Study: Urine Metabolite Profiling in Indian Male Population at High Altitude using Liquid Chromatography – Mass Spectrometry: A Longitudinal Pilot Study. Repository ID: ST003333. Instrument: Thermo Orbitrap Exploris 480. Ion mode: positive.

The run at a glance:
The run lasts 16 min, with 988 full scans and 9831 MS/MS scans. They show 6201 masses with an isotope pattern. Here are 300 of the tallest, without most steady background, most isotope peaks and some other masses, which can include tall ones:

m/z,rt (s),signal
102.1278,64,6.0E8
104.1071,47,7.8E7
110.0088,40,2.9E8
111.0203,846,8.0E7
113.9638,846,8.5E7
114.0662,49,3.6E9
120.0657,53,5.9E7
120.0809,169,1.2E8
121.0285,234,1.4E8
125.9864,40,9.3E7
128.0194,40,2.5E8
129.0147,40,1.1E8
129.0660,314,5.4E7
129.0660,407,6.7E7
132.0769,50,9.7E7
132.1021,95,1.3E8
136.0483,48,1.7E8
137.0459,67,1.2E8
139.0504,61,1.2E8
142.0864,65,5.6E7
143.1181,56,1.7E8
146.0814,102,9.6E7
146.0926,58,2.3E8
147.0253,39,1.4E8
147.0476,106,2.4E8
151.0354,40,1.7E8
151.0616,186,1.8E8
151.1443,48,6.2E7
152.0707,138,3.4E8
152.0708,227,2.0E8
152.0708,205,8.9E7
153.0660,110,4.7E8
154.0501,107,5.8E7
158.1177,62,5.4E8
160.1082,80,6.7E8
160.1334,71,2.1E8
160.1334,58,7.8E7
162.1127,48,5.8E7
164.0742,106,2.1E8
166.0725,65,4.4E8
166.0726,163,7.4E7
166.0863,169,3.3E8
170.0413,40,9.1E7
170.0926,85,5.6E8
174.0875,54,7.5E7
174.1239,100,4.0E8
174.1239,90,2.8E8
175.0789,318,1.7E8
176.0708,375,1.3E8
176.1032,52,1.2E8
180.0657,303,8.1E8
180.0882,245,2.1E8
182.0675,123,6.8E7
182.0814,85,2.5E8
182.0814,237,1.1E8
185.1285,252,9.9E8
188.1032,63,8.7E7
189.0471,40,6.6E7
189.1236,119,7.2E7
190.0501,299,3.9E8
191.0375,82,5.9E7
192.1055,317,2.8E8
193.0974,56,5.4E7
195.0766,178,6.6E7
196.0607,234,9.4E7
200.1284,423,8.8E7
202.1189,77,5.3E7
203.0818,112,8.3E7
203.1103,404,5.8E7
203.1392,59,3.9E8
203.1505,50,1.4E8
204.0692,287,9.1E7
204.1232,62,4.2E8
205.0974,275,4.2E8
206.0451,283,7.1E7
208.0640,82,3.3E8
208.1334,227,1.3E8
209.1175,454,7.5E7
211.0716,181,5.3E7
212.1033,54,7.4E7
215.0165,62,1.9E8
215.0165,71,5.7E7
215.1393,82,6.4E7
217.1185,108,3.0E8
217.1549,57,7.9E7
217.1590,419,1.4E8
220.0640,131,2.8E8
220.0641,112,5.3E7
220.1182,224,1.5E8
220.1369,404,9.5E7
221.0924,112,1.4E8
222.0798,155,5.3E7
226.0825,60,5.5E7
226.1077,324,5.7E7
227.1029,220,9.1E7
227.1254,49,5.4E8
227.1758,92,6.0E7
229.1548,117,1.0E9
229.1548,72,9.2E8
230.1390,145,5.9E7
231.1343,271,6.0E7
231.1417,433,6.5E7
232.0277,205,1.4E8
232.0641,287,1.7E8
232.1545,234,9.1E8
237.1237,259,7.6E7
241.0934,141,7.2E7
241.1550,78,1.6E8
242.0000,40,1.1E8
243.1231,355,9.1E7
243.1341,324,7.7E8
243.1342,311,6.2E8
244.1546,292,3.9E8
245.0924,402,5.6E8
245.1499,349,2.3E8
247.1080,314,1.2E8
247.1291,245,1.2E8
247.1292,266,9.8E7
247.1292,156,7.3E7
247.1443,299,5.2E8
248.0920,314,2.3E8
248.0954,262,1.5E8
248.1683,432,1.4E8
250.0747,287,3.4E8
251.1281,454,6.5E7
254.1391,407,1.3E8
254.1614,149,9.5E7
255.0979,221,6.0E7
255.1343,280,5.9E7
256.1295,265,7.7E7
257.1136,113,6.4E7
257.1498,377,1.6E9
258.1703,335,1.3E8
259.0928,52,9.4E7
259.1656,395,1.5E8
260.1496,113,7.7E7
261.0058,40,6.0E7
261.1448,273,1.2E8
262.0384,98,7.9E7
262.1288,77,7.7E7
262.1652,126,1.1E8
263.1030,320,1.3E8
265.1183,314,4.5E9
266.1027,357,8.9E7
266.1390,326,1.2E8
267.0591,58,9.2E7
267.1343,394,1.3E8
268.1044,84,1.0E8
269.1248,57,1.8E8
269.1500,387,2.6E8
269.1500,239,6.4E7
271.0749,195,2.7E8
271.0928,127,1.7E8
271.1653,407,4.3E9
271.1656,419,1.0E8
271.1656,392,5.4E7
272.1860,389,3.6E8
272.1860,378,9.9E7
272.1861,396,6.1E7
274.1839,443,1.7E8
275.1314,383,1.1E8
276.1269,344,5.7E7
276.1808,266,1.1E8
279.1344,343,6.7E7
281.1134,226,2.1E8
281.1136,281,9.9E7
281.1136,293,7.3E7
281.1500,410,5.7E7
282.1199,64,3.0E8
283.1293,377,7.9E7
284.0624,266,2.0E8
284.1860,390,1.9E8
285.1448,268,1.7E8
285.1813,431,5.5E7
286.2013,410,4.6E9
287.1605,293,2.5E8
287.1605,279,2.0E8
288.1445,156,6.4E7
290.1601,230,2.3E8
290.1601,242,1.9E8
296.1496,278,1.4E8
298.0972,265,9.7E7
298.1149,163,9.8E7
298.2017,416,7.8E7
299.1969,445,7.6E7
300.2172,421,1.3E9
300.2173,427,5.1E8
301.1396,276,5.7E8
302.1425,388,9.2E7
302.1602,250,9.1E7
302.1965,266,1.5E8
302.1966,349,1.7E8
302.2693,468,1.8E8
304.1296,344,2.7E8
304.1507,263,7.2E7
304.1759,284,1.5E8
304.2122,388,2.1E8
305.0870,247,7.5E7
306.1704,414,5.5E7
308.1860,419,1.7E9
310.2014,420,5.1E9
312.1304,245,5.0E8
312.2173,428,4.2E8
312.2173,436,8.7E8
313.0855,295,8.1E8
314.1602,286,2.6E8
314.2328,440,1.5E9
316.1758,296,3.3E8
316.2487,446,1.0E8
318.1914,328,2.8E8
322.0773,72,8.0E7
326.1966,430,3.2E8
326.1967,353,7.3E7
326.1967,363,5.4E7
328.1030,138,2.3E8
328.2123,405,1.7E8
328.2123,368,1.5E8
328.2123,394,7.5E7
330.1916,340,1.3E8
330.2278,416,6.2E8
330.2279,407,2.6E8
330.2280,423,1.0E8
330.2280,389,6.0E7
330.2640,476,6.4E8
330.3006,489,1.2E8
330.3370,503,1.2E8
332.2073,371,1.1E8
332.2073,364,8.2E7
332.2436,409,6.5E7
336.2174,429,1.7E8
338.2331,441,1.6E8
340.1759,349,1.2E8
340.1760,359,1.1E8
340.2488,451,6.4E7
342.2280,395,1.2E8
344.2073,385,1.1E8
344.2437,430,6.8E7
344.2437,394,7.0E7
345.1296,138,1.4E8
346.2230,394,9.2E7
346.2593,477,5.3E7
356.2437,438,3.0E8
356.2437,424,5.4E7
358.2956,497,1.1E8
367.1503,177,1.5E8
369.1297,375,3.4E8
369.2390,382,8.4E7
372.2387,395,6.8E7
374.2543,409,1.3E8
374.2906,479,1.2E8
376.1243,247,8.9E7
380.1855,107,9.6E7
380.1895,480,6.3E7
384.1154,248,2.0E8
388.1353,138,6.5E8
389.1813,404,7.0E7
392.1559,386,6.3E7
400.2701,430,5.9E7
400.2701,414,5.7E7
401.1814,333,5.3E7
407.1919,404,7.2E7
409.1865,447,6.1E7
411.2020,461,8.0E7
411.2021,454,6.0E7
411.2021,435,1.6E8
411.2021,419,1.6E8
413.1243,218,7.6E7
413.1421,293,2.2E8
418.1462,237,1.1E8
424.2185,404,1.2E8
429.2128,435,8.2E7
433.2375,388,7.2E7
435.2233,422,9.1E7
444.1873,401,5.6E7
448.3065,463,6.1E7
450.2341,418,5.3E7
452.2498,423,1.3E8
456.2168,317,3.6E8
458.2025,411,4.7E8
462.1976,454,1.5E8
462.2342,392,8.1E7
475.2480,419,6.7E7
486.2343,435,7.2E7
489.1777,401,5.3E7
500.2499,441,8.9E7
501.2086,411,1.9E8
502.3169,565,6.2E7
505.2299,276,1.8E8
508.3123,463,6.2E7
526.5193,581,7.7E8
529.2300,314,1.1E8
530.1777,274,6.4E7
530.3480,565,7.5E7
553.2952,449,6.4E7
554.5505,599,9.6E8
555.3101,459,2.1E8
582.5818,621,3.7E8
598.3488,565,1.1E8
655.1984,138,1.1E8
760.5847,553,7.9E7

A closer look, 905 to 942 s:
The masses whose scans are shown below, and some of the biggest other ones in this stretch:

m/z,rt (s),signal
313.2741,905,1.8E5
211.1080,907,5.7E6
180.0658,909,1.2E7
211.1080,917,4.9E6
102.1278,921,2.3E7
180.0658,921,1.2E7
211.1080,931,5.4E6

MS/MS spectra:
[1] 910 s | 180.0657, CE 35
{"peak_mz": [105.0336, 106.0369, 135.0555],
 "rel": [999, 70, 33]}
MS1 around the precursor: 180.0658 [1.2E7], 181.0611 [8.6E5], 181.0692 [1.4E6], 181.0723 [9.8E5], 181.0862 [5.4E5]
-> The ion is C9H10NO3+. (p = 1.00). Class: Benzene and substituted derivatives.
Fragment ions: 105.0336 C7H5O+ loss of C2H5NO2

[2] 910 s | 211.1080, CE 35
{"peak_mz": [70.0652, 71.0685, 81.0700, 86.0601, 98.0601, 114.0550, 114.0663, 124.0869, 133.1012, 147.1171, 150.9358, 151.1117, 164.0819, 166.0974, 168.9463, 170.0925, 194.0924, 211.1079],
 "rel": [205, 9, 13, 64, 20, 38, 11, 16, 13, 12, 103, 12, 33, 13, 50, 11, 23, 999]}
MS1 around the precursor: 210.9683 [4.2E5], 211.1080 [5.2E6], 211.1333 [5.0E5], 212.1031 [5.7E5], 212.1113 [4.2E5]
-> Likely formula C10H14N2O3 ([M+H]+, ion C10H15N2O3+). (p = 0.94).
Chance of each structure for C10H14N2O3 [M+H]+: 0.42 Cyclic-Pro-hyp, O=C1C2CC(O)CN2C(=O)C2CCCN12; 0.58 other
Fragment ions: 70.0652 C4H8N+; 81.0700 C6H9+; 86.0601 C4H8NO+; 98.0601 C5H8NO+; 114.0550 C5H8NO2+ loss of C5H7NO; 211.1079 precursor

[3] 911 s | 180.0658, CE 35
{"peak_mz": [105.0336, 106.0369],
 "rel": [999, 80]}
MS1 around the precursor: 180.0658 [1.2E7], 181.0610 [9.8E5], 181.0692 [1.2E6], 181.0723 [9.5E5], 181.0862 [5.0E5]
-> The ion is C9H10NO3+. (p = 1.00). Class: Benzene and substituted derivatives.
Fragment ions: 105.0336 C7H5O+ loss of C2H5NO2

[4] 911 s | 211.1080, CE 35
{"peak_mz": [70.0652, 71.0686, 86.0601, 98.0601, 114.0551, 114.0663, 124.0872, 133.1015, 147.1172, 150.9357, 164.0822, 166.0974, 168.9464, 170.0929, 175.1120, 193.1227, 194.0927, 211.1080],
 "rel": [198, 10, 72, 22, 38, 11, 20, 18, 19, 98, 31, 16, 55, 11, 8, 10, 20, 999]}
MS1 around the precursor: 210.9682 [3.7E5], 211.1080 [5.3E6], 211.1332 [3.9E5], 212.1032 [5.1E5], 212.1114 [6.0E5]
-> Likely formula C10H14N2O3 ([M+H]+, ion C10H15N2O3+). (p = 0.93). Class: Carboxylic acids and derivatives.
Chance of each structure for C10H14N2O3 [M+H]+: 0.42 Cyclic-Pro-hyp, O=C1C2CC(O)CN2C(=O)C2CCCN12; 0.58 other
Fragment ions: 70.0652 C4H8N+; 86.0601 C4H8NO+; 98.0601 C5H8NO+; 114.0551 C5H8NO2+ loss of C5H7NO; 211.1080 precursor

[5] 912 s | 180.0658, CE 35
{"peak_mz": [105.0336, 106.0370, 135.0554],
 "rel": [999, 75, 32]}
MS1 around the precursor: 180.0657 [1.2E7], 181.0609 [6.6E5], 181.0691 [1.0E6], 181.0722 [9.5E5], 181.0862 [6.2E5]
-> The ion is C9H10NO3+. (p = 1.00).
Fragment ions: 105.0336 C7H5O+ loss of C2H5NO2

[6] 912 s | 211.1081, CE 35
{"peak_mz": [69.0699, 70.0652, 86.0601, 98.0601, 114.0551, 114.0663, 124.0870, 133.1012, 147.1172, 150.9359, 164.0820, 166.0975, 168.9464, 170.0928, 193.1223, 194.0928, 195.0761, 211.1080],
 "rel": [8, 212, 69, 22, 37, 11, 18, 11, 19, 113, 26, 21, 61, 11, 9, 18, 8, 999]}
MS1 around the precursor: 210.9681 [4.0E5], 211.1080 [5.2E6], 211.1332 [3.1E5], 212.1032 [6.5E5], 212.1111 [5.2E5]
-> Likely formula C10H14N2O3 ([M+H]+, ion C10H15N2O3+). (p = 0.94).
Chance of each structure for C10H14N2O3 [M+H]+: 0.42 Cyclic-Pro-hyp, O=C1C2CC(O)CN2C(=O)C2CCCN12; 0.58 other
Fragment ions: 70.0652 C4H8N+; 86.0601 C4H8NO+; 98.0601 C5H8NO+; 114.0551 C5H8NO2+ loss of C5H7NO; 211.1080 precursor

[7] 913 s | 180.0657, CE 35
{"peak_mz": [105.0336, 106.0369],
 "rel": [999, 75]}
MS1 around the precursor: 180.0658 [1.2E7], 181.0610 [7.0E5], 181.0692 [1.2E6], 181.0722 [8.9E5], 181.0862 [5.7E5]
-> The ion is C9H10NO3+. (p = 1.00). Class: Benzene and substituted derivatives.
Fragment ions: 105.0336 C7H5O+ loss of C2H5NO2

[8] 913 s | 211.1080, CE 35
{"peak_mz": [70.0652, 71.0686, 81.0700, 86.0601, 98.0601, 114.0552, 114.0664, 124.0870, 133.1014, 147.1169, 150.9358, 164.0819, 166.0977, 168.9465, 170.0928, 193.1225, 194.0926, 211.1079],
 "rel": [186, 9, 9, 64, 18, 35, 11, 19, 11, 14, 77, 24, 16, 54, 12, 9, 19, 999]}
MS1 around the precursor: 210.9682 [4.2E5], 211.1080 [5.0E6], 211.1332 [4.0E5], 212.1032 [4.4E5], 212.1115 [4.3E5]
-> Likely formula C10H14N2O3 ([M+H]+, ion C10H15N2O3+). (p = 0.94).
Chance of each structure for C10H14N2O3 [M+H]+: 0.42 Cyclic-Pro-hyp, O=C1C2CC(O)CN2C(=O)C2CCCN12; 0.58 other
Fragment ions: 70.0652 C4H8N+; 81.0700 C6H9+; 86.0601 C4H8NO+; 98.0601 C5H8NO+; 114.0552 C5H8NO2+ loss of C5H7NO; 211.1079 precursor

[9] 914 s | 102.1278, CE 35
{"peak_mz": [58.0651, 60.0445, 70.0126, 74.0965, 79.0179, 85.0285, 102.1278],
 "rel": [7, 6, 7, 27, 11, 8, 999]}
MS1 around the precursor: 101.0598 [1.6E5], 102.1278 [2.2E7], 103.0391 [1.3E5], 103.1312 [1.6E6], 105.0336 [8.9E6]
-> Likely formula C6H15N ([M+H]+, ion C6H16N+). (p = 0.96). Class: Organonitrogen compounds.
Chance of each structure for C6H15N [M+H]+: 0.49 Triethylamine, CCN(CC)CC; 0.18 hexylamine, CCCCCCN; 0.03 1,3-Dimethylbutylamine, CC(C)CC(C)N; 0.30 other
Fragment ions: 58.0651 C3H8N+ loss of C3H8; 74.0965 C4H12N+ loss of C2H4; 102.1278 precursor

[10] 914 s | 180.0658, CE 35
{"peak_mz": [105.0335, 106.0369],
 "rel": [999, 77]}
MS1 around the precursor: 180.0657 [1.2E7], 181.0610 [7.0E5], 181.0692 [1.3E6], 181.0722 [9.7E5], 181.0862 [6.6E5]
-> The ion is C9H10NO3+. (p = 1.00).
Fragment ions: 105.0335 C7H5O+ loss of C2H5NO2

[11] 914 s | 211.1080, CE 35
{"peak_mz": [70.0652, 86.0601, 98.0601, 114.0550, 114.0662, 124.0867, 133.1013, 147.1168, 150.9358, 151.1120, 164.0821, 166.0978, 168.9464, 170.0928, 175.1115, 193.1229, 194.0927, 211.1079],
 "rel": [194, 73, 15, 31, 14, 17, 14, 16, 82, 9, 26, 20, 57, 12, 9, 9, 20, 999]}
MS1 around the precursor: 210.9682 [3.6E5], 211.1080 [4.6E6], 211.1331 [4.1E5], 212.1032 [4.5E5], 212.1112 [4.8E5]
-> Likely formula C10H14N2O3 ([M+H]+, ion C10H15N2O3+). (p = 0.94). Class: Carboxylic acids and derivatives.
Chance of each structure for C10H14N2O3 [M+H]+: 0.42 Cyclic-Pro-hyp, O=C1C2CC(O)CN2C(=O)C2CCCN12; 0.58 other
Fragment ions: 70.0652 C4H8N+; 86.0601 C4H8NO+; 98.0601 C5H8NO+; 114.0550 C5H8NO2+ loss of C5H7NO; 211.1079 precursor

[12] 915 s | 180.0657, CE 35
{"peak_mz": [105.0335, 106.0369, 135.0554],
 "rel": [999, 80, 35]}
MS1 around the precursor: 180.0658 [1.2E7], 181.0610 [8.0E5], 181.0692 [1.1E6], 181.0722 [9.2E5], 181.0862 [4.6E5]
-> The ion is C9H10NO3+. (p = 1.00). Class: Benzene and substituted derivatives.
Fragment ions: 105.0335 C7H5O+ loss of C2H5NO2

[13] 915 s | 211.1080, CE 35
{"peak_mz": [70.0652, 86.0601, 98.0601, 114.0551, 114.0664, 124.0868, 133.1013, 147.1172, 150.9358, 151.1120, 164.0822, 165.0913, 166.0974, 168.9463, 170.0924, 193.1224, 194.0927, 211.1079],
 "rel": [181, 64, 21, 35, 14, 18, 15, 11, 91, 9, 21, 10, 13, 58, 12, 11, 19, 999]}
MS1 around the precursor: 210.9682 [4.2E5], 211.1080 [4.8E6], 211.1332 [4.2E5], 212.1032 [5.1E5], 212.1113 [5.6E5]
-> Likely formula C10H14N2O3 ([M+H]+, ion C10H15N2O3+). (p = 0.94).
Chance of each structure for C10H14N2O3 [M+H]+: 0.42 Cyclic-Pro-hyp, O=C1C2CC(O)CN2C(=O)C2CCCN12; 0.58 other
Fragment ions: 70.0652 C4H8N+; 86.0601 C4H8NO+; 98.0601 C5H8NO+; 114.0551 C5H8NO2+ loss of C5H7NO; 211.1079 precursor

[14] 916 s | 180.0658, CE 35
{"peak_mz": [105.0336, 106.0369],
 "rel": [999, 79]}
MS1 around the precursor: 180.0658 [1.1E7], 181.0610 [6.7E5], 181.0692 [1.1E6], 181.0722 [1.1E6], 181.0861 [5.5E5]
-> The ion is C9H10NO3+. (p = 1.00). Class: Benzene and substituted derivatives.
Fragment ions: 105.0336 C7H5O+ loss of C2H5NO2

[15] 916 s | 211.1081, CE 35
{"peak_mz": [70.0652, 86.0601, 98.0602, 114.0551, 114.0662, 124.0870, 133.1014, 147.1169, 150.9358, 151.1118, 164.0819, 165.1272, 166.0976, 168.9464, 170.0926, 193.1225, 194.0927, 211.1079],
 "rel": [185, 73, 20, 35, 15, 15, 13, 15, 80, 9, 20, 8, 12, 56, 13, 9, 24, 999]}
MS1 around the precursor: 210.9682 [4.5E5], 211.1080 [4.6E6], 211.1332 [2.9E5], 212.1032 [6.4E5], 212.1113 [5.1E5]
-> Likely formula C10H14N2O3 ([M+H]+, ion C10H15N2O3+). (p = 0.94).
Chance of each structure for C10H14N2O3 [M+H]+: 0.42 Cyclic-Pro-hyp, O=C1C2CC(O)CN2C(=O)C2CCCN12; 0.58 other
Fragment ions: 70.0652 C4H8N+; 86.0601 C4H8NO+; 98.0602 C5H8NO+; 114.0551 C5H8NO2+ loss of C5H7NO; 211.1079 precursor

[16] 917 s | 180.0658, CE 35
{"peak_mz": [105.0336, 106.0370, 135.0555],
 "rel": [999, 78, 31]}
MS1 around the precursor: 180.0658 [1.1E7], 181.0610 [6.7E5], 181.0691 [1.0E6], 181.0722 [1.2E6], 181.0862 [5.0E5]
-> The ion is C9H10NO3+. (p = 1.00).
Fragment ions: 105.0336 C7H5O+ loss of C2H5NO2

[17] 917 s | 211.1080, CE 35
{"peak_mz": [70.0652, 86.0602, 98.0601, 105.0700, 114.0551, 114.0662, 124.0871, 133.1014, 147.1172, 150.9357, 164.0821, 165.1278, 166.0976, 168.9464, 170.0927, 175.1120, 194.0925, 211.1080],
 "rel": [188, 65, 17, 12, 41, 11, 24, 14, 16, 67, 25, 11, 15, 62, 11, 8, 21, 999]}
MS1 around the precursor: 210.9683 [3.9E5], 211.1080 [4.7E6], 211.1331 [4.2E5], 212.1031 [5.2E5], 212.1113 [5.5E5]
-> Likely formula C10H14N2O3 ([M+H]+, ion C10H15N2O3+). (p = 0.94).
Chance of each structure for C10H14N2O3 [M+H]+: 0.42 Cyclic-Pro-hyp, O=C1C2CC(O)CN2C(=O)C2CCCN12; 0.58 other
Fragment ions: 70.0652 C4H8N+; 86.0602 C4H8NO+; 98.0601 C5H8NO+; 105.0700 C8H9+; 114.0551 C5H8NO2+ loss of C5H7NO; 211.1080 precursor

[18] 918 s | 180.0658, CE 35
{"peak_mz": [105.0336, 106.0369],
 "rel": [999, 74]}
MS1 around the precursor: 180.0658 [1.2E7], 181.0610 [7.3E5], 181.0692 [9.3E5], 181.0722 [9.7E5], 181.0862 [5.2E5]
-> The ion is C9H10NO3+. (p = 1.00).
Fragment ions: 105.0336 C7H5O+ loss of C2H5NO2

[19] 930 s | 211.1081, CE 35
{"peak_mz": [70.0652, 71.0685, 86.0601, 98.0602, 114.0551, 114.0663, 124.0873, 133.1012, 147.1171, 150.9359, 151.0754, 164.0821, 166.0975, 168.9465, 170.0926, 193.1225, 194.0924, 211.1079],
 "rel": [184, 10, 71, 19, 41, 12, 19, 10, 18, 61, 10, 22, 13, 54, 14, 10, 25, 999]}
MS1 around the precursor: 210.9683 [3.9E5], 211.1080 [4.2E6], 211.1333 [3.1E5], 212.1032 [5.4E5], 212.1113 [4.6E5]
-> Likely formula C10H14N2O3 ([M+H]+, ion C10H15N2O3+). (p = 0.94). Class: Carboxylic acids and derivatives.
Chance of each structure for C10H14N2O3 [M+H]+: 0.42 Cyclic-Pro-hyp, O=C1C2CC(O)CN2C(=O)C2CCCN12; 0.58 other
Fragment ions: 70.0652 C4H8N+; 86.0601 C4H8NO+; 98.0602 C5H8NO+; 114.0551 C5H8NO2+ loss of C5H7NO; 151.0754 C9H11O2+ loss of CH4N2O; 211.1079 precursor

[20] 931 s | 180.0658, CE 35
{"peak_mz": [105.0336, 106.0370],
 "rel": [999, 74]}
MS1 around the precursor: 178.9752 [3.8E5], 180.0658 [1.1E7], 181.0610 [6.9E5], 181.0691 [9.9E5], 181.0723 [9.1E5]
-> The ion is C9H10NO3+. (p = 1.00).
Fragment ions: 105.0336 C7H5O+ loss of C2H5NO2

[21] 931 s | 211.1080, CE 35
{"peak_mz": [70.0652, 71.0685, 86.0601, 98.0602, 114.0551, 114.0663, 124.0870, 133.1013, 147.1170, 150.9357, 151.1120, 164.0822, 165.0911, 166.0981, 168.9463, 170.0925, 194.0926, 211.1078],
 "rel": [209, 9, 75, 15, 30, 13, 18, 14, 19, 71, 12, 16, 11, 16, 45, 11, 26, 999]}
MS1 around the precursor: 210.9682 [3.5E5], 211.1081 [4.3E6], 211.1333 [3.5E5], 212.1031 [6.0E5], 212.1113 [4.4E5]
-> Likely formula C10H14N2O3 ([M+H]+, ion C10H15N2O3+). (p = 0.94).
Chance of each structure for C10H14N2O3 [M+H]+: 0.42 Cyclic-Pro-hyp, O=C1C2CC(O)CN2C(=O)C2CCCN12; 0.58 other
Fragment ions: 70.0652 C4H8N+; 86.0601 C4H8NO+; 98.0602 C5H8NO+; 114.0551 C5H8NO2+ loss of C5H7NO; 211.1078 precursor

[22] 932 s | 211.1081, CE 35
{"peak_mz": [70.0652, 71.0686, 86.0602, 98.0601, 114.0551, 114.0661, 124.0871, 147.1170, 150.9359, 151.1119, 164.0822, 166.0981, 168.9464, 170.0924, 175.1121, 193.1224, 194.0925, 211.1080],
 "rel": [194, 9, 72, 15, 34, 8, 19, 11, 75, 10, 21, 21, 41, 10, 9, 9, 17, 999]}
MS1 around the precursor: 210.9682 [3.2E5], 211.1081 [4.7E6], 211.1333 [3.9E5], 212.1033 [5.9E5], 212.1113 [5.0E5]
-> Likely formula C10H14N2O3 ([M+H]+, ion C10H15N2O3+). (p = 0.94). Class: Carboxylic acids and derivatives.
Chance of each structure for C10H14N2O3 [M+H]+: 0.42 Cyclic-Pro-hyp, O=C1C2CC(O)CN2C(=O)C2CCCN12; 0.58 other
Fragment ions: 70.0652 C4H8N+; 86.0602 C4H8NO+; 98.0601 C5H8NO+; 114.0551 C5H8NO2+ loss of C5H7NO; 211.1080 precursor

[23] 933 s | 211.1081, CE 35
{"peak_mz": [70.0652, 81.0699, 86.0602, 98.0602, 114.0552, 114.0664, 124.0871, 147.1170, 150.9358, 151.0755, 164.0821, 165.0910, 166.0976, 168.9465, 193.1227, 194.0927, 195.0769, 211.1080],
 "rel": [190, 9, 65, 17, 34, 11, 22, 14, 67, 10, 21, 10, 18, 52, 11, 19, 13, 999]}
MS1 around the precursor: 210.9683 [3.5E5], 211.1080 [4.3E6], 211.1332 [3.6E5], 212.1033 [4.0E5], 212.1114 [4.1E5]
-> Likely formula C10H14N2O3 ([M+H]+, ion C10H15N2O3+). (p = 0.94). Class: Carboxylic acids and derivatives.
Chance of each structure for C10H14N2O3 [M+H]+: 0.42 Cyclic-Pro-hyp, O=C1C2CC(O)CN2C(=O)C2CCCN12; 0.58 other
Fragment ions: 70.0652 C4H8N+; 81.0699 C6H9+; 86.0602 C4H8NO+; 98.0602 C5H8NO+; 114.0552 C5H8NO2+ loss of C5H7NO; 151.0755 C9H11O2+ loss of CH4N2O; 195.0769 C9H11N2O3+ loss of CH4; 211.1080 precursor

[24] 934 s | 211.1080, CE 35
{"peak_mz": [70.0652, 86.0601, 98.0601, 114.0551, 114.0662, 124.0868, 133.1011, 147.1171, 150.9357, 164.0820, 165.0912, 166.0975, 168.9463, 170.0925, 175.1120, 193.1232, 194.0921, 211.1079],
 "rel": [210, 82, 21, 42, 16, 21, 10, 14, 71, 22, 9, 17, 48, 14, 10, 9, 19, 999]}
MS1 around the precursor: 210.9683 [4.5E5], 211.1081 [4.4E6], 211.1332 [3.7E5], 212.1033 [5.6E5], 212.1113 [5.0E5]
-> Likely formula C10H14N2O3 ([M+H]+, ion C10H15N2O3+). (p = 0.94).
Chance of each structure for C10H14N2O3 [M+H]+: 0.42 Cyclic-Pro-hyp, O=C1C2CC(O)CN2C(=O)C2CCCN12; 0.58 other
Fragment ions: 70.0652 C4H8N+; 86.0601 C4H8NO+; 98.0601 C5H8NO+; 114.0551 C5H8NO2+ loss of C5H7NO; 211.1079 precursor

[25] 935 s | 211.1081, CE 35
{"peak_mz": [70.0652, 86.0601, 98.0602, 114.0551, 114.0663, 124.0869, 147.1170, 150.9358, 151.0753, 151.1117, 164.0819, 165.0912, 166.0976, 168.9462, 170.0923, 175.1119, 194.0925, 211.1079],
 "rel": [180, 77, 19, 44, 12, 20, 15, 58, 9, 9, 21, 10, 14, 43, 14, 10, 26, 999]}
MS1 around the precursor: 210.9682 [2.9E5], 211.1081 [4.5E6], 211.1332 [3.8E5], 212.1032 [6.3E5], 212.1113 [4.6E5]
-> Likely formula C10H14N2O3 ([M+H]+, ion C10H15N2O3+). (p = 0.94).
Chance of each structure for C10H14N2O3 [M+H]+: 0.42 Cyclic-Pro-hyp, O=C1C2CC(O)CN2C(=O)C2CCCN12; 0.58 other
Fragment ions: 70.0652 C4H8N+; 86.0601 C4H8NO+; 98.0602 C5H8NO+; 114.0551 C5H8NO2+ loss of C5H7NO; 151.0753 C9H11O2+ loss of CH4N2O; 211.1079 precursor

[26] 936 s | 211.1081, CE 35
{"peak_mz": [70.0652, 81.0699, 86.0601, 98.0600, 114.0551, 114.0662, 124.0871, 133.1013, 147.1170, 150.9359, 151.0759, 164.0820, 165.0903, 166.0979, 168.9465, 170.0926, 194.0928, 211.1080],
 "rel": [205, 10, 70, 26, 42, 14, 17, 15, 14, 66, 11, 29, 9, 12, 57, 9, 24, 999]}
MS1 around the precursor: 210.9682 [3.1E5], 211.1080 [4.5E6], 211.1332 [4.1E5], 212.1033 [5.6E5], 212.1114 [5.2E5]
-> Likely formula C10H14N2O3 ([M+H]+, ion C10H15N2O3+). (p = 0.94).
Chance of each structure for C10H14N2O3 [M+H]+: 0.42 Cyclic-Pro-hyp, O=C1C2CC(O)CN2C(=O)C2CCCN12; 0.58 other
Fragment ions: 70.0652 C4H8N+; 81.0699 C6H9+; 86.0601 C4H8NO+; 98.0600 C5H8NO+; 114.0551 C5H8NO2+ loss of C5H7NO; 151.0759 C9H11O2+ loss of CH4N2O; 211.1080 precursor

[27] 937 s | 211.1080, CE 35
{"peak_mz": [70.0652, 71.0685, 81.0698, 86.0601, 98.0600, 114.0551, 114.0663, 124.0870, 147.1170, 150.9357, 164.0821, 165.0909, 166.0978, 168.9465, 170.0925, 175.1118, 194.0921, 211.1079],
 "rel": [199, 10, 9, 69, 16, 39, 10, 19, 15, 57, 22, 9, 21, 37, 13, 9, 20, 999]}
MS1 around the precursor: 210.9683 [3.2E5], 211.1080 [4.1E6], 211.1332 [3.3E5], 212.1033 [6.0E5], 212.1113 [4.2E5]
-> Likely formula C10H14N2O3 ([M+H]+, ion C10H15N2O3+). (p = 0.94). Class: Carboxylic acids and derivatives.
Chance of each structure for C10H14N2O3 [M+H]+: 0.42 Cyclic-Pro-hyp, O=C1C2CC(O)CN2C(=O)C2CCCN12; 0.58 other
Fragment ions: 70.0652 C4H8N+; 81.0698 C6H9+; 86.0601 C4H8NO+; 98.0600 C5H8NO+; 114.0551 C5H8NO2+ loss of C5H7NO; 211.1079 precursor

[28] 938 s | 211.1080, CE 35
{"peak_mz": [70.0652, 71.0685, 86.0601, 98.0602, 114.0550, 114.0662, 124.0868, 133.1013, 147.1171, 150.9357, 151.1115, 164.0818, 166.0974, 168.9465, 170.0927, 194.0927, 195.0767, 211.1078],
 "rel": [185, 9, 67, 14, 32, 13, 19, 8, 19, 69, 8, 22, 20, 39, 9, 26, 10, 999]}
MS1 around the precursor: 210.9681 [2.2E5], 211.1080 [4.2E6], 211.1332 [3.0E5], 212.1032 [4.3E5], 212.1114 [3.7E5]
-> Likely formula C10H14N2O3 ([M+H]+, ion C10H15N2O3+). (p = 0.94).
Chance of each structure for C10H14N2O3 [M+H]+: 0.42 Cyclic-Pro-hyp, O=C1C2CC(O)CN2C(=O)C2CCCN12; 0.58 other
Fragment ions: 70.0652 C4H8N+; 86.0601 C4H8NO+; 98.0602 C5H8NO+; 114.0550 C5H8NO2+ loss of C5H7NO; 195.0767 C9H11N2O3+ loss of CH4; 211.1078 precursor

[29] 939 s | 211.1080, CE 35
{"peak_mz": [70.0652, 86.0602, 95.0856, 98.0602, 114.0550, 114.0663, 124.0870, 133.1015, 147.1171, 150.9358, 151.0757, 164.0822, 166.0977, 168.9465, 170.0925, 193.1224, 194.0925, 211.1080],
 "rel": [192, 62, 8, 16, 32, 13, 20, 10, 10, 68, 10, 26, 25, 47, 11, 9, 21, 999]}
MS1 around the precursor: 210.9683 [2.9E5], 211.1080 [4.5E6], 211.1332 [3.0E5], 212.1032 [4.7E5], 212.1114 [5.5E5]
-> Likely formula C10H14N2O3 ([M+H]+, ion C10H15N2O3+). (p = 0.94).
Chance of each structure for C10H14N2O3 [M+H]+: 0.42 Cyclic-Pro-hyp, O=C1C2CC(O)CN2C(=O)C2CCCN12; 0.58 other
Fragment ions: 70.0652 C4H8N+; 86.0602 C4H8NO+; 95.0856 C7H11+; 98.0602 C5H8NO+; 114.0550 C5H8NO2+ loss of C5H7NO; 151.0757 C9H11O2+ loss of CH4N2O; 211.1080 precursor

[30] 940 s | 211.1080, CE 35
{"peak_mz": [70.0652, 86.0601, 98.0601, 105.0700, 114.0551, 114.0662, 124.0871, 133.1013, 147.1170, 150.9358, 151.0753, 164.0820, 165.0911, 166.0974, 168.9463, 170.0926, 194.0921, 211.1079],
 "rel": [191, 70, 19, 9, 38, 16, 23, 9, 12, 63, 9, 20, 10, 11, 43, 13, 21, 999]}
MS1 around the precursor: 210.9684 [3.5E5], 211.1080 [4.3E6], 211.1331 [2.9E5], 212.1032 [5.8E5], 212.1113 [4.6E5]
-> Likely formula C10H14N2O3 ([M+H]+, ion C10H15N2O3+). (p = 0.94).
Chance of each structure for C10H14N2O3 [M+H]+: 0.42 Cyclic-Pro-hyp, O=C1C2CC(O)CN2C(=O)C2CCCN12; 0.58 other
Fragment ions: 70.0652 C4H8N+; 86.0601 C4H8NO+; 98.0601 C5H8NO+; 105.0700 C8H9+; 114.0551 C5H8NO2+ loss of C5H7NO; 151.0753 C9H11O2+ loss of CH4N2O; 211.1079 precursor

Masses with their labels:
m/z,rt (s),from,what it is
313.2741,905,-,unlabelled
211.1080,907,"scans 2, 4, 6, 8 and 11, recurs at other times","probably C10H14N2O3 [M+H]+ (perhaps background, or a peak's tail)"
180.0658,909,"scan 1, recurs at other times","C9H10NO3+ (perhaps background, or a peak's tail)"
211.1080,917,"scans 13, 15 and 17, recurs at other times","probably C10H14N2O3 [M+H]+ (perhaps background, or a peak's tail)"
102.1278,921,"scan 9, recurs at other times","probably C6H15N [M+H]+ (perhaps background, or a peak's tail)"
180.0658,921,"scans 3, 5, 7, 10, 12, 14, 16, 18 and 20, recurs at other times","C9H10NO3+ (perhaps background, or a peak's tail)"
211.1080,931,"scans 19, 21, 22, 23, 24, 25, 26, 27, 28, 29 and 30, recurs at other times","probably C10H14N2O3 [M+H]+ (perhaps background, or a peak's tail)"